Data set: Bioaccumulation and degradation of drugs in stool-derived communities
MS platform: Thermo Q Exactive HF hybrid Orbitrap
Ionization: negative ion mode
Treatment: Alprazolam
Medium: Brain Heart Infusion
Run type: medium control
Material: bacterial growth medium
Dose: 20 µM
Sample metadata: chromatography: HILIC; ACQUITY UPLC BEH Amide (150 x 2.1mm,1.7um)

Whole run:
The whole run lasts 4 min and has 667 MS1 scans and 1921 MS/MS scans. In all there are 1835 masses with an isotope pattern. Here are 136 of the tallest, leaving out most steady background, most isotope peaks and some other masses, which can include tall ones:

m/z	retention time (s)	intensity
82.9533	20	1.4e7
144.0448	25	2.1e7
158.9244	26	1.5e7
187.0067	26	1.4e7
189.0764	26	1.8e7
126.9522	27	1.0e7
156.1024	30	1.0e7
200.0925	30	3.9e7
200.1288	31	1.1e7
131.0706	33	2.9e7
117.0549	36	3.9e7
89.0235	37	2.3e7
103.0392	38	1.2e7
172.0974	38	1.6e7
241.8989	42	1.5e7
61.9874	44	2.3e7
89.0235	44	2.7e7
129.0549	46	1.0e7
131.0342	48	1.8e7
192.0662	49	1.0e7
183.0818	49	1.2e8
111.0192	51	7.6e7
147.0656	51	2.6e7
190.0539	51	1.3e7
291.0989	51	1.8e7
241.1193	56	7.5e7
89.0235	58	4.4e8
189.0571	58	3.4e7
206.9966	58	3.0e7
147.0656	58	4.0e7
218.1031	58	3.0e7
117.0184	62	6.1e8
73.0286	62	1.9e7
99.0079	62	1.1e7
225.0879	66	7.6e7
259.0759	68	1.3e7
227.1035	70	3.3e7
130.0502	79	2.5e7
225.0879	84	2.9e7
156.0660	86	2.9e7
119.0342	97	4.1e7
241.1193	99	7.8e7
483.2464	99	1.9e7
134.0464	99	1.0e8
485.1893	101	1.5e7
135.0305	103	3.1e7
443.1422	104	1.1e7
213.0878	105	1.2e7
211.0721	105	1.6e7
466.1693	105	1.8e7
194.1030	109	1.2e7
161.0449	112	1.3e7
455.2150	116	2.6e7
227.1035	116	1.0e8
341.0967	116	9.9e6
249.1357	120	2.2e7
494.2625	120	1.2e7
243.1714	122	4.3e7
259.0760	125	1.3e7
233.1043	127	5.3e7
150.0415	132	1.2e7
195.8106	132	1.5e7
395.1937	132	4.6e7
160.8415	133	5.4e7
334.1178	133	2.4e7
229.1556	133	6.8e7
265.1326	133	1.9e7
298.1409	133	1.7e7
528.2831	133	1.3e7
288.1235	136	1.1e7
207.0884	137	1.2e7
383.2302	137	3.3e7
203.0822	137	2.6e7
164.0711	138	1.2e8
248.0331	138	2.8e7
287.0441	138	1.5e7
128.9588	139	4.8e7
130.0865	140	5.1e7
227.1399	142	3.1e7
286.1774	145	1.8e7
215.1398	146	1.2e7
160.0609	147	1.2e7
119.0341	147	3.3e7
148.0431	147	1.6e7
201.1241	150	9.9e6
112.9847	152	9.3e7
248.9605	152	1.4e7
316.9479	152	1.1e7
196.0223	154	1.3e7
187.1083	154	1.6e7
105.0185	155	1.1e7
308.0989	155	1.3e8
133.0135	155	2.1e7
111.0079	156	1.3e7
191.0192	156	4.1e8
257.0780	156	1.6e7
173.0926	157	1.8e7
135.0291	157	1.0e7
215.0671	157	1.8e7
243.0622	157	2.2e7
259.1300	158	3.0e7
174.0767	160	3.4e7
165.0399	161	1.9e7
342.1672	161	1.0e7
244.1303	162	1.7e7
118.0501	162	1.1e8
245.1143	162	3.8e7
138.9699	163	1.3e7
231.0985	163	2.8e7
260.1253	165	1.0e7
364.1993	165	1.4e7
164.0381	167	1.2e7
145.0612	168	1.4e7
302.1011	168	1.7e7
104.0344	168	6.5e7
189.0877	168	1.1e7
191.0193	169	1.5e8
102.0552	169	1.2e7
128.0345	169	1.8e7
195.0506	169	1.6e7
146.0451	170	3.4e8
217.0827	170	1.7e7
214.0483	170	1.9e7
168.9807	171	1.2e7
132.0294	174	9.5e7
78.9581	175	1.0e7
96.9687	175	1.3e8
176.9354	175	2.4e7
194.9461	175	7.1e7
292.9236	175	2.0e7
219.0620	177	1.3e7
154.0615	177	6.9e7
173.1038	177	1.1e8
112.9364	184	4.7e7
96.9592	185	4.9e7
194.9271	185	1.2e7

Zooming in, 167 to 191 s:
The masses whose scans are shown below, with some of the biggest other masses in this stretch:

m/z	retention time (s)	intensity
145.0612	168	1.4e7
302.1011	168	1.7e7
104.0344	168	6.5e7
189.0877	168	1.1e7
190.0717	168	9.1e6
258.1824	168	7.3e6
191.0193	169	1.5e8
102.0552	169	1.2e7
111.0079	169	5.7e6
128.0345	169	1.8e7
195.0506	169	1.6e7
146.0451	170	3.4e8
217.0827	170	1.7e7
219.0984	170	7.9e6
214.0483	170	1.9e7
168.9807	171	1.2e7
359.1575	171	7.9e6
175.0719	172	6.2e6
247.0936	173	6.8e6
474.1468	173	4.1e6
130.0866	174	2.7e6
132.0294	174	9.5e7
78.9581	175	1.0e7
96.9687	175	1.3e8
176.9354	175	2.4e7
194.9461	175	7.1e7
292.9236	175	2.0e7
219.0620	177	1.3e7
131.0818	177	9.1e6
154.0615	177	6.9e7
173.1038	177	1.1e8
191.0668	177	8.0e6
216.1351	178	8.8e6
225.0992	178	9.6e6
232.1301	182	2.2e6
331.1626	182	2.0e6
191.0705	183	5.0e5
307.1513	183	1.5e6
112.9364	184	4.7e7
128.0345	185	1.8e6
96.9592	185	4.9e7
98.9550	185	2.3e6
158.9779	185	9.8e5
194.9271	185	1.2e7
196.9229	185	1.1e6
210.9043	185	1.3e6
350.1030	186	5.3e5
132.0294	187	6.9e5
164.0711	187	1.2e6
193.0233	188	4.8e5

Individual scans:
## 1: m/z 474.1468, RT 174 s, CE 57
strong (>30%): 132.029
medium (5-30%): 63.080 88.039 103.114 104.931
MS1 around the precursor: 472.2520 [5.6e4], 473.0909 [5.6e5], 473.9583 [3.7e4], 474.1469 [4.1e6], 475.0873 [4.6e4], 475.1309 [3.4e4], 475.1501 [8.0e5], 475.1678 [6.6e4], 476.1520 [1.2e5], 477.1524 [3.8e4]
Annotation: Unassigned.

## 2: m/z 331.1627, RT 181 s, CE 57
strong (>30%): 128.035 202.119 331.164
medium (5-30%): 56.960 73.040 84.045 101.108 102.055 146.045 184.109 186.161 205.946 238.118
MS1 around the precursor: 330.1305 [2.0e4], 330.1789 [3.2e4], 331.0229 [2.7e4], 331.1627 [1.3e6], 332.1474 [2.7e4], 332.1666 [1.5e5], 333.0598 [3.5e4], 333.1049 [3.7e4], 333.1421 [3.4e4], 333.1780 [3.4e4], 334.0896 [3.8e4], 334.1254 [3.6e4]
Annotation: Mass differences fit C5H7NO3 to 202.119.

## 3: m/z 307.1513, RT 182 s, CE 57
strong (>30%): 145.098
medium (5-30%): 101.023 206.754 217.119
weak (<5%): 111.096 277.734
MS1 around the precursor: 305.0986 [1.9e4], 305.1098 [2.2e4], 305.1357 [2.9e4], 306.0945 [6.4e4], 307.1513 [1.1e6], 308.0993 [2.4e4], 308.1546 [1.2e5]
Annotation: Likely fructosyl-lysine, NC(CCCCNCC(=O)C(O)C(O)C(O)CO)C(=O)O (C12H24N2O7, [M-H]-).
Possible structures for C12H24N2O7 [M-H]- (probability): fructosyl-lysine, NC(CCCCNCC(=O)C(O)C(O)C(O)CO)C(=O)O, p=84%; something else, p=16%
Peak formulas, by exact mass: 217.119 C9H17N2O4- (*C(O)C(=O)CNCCCCC(N)C(=O)O); 145.098 C6H13N2O2- (*NCCCCC(N)C(=O)O); 101.023 C4H5O3-

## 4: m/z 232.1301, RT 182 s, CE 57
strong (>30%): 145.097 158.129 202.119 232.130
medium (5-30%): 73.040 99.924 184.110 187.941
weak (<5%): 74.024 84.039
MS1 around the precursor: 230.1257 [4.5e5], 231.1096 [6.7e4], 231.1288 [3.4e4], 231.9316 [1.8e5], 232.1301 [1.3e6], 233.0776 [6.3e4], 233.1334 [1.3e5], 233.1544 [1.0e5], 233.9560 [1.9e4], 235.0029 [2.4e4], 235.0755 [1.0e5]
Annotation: Tentatively Seryl-lysine, NCCCCC(NC(=O)C(N)CO)C(=O)O or a related isomer (C9H19N3O4, [M-H]-). Class: Carboxylic acids and derivatives.
Peak formulas, by exact mass: 232.130 C9H18N3O4- (precursor); 202.119 C8H16N3O3- (loss of CH2O); 158.129 C7H16N3O- (loss of C2H2O3); 145.097 C6H13N2O2- (loss of C3H5NO2); 74.024 C2H4NO2- (loss of C7H14N2O2); 73.040 C2H5N2O- (loss of C7H13NO3)

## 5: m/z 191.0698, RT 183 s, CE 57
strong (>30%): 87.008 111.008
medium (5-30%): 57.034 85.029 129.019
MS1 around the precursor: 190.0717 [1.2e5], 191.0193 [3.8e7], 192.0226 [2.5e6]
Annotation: Candidate ion formulas, none certain: C11H11O3-, score 0.71. The first would be C11H12O3 as [M-H]-. Under C11H11O3-: assigned product ions: 111.008 C5H3O3-, 87.008 C3H3O3-, 85.029 C4H5O2-, 57.034 C3H5O-. The spectrum may be mixed.

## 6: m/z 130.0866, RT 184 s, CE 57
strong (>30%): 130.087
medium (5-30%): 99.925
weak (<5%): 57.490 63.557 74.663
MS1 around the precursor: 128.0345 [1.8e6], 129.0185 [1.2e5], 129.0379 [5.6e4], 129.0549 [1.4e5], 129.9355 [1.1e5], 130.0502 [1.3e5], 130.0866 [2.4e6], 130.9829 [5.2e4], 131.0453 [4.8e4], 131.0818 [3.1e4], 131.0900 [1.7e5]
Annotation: Best ion formula, uncertain: C6H12NO2-. This scan alone may not settle the call.

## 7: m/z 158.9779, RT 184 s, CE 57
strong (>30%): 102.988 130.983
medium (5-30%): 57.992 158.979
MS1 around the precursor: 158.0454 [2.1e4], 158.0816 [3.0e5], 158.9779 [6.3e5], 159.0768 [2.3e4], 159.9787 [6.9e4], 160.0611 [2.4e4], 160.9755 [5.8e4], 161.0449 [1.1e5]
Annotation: Probably not a sample metabolite as such: magnesium adduct ion, MgC3H3O6-. This scan alone may not settle the call.

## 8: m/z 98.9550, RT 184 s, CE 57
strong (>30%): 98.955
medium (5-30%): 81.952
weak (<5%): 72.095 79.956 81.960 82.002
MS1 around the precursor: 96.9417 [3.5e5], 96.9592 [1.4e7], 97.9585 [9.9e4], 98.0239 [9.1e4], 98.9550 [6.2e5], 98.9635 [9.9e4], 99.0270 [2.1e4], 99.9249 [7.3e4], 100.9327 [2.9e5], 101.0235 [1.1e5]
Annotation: Reads as inorganic or metal-containing ion. This scan alone may not settle the call.

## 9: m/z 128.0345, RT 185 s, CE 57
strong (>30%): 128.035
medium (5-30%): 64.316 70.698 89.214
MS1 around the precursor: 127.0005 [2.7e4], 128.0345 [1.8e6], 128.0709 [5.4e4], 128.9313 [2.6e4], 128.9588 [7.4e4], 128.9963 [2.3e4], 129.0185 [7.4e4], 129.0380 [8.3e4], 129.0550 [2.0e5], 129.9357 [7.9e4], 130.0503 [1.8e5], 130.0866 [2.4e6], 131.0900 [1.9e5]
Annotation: Best ion formula, uncertain: C5H6NO3-. May be an in-source fragment.

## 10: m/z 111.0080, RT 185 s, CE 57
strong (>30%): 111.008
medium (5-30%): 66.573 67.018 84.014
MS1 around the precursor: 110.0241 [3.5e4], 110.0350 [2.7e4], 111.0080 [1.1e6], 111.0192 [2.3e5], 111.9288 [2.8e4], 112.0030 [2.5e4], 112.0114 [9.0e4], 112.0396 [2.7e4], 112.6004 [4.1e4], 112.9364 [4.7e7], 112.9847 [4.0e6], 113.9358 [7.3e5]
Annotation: Ion C5H3O3-, likely [M-H]- of C5H4O3; structure open.

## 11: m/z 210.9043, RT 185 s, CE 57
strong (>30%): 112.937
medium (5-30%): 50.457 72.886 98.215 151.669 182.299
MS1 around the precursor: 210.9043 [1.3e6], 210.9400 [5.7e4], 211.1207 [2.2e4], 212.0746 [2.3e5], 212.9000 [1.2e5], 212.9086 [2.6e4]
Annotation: Reads as inorganic or metal-containing ion. This scan alone may not settle the call.

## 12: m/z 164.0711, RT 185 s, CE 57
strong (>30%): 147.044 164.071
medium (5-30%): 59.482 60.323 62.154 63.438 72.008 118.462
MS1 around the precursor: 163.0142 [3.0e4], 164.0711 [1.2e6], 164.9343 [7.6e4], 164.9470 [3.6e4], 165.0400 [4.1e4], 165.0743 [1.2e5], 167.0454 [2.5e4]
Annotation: Best structure, with high confidence: Phenylalanine, NC(Cc1ccccc1)C(=O)O (C9H11NO2, [M-H]-). Class: Carboxylic acids and derivatives.
Possible structures for C9H11NO2 [M-H]- (probability): Phenylalanine, NC(Cc1ccccc1)C(=O)O, p=97%; something else, p=3%
Peak formulas, by exact mass: 164.071 C9H10NO2- (precursor); 147.044 C9H7O2- (loss of NH3); 72.008 C2H2NO2- (loss of C7H8)

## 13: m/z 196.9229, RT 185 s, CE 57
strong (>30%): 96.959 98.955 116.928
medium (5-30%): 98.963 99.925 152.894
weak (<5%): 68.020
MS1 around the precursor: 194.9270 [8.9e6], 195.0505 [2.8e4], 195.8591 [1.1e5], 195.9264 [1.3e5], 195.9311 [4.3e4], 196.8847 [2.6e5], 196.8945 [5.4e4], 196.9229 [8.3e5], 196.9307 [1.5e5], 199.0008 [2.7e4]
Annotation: Reads as inorganic or metal-containing ion.

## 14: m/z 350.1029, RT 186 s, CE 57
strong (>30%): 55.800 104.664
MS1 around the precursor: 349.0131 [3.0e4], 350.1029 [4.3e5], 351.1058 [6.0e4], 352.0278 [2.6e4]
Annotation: Best ion formula, uncertain: C20H16NO5-. This scan alone may not settle the call. Much of the strong signal is not assigned to this ion.

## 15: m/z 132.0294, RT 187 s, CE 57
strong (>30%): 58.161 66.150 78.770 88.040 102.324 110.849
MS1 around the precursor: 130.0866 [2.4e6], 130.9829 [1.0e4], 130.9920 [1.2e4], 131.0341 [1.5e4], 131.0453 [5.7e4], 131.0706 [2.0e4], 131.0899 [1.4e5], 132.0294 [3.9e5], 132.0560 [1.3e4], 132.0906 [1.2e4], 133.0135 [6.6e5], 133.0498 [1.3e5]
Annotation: Ion formula C4H6NO4-; adduct and structure open. This scan alone may not settle the call. Much of the strong signal is not assigned to this ion.

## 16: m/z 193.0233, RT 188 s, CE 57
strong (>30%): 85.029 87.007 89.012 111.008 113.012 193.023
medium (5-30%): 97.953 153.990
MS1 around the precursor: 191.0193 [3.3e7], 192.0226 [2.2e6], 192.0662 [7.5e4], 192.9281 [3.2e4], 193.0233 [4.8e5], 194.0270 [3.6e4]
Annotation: Ion C6H6N2NaO4-, likely [M+Na-2H]- of C6H8N2O4; structure open. Class: Carboxylic acids and derivatives. Another ion of the same compound would help confirm this.
Peak formulas, by exact mass: 193.023 C6H6N2NaO4- (precursor); 111.008 C5H3O3- (loss of CH3N2NaO); 89.012 C3H2N2Na- (loss of C3H4O4); 87.007 C3H3O3- (loss of C3H3N2NaO); 85.029 C4H5O2- (loss of C2HN2NaO2)

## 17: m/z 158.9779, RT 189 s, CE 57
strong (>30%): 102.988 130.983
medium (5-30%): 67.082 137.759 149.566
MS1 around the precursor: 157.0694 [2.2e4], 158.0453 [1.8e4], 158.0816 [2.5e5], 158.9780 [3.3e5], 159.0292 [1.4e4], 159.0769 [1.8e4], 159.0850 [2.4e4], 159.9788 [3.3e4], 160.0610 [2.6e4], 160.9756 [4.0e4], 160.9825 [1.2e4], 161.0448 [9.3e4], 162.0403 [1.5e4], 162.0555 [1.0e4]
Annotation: Probably not a sample metabolite as such: magnesium adduct ion, MgC3H3O6-. This scan alone may not settle the call.

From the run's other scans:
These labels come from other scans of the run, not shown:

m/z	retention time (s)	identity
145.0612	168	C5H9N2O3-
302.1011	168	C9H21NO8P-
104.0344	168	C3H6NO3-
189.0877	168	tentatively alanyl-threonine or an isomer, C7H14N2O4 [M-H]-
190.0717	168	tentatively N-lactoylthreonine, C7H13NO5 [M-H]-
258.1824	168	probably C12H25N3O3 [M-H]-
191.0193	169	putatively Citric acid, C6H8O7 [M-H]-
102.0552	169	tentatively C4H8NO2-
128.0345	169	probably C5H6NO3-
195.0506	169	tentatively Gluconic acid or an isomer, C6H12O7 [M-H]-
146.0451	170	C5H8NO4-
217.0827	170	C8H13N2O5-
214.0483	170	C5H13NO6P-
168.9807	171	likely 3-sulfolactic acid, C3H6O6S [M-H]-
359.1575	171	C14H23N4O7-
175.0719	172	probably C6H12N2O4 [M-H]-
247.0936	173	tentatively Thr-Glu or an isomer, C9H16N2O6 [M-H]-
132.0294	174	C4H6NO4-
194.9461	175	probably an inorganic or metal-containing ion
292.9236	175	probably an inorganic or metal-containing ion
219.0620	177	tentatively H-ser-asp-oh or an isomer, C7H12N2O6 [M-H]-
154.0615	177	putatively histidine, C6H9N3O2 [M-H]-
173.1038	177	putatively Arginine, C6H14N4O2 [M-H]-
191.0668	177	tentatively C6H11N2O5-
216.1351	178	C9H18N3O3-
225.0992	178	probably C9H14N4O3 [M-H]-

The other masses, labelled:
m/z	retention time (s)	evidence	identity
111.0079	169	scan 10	probably C5H4O3 [M-H]-
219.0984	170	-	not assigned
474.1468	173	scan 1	not assigned
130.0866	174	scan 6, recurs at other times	tentatively C6H12NO2- (perhaps background, or a peak's tail)
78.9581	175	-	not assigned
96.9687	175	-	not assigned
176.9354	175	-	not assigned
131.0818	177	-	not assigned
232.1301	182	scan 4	tentatively Seryl-lysine or an isomer, C9H19N3O4 [M-H]-
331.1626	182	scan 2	not assigned
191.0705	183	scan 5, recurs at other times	not assigned (perhaps background, or a peak's tail)
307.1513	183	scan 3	likely fructosyl-lysine, C12H24N2O7 [M-H]-
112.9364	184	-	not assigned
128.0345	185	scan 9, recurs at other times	tentatively C5H6NO3- (perhaps background, or a peak's tail)
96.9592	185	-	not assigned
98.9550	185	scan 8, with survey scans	probably an isotope peak of 96.9592
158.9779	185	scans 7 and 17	probably a magnesium adduct ion
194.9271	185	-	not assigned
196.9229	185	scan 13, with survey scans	probably an isotope peak of 194.9271
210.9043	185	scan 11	probably an inorganic or metal-containing ion
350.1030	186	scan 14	tentatively C20H16NO5- (the spectrum may be mixed)
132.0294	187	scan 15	probably C4H6NO4- (the spectrum may be mixed)
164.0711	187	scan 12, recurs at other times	Phenylalanine, C9H11NO2 [M-H]- (perhaps background, or a peak's tail)
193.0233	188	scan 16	probably C6H8N2O4 [M+Na-2H]-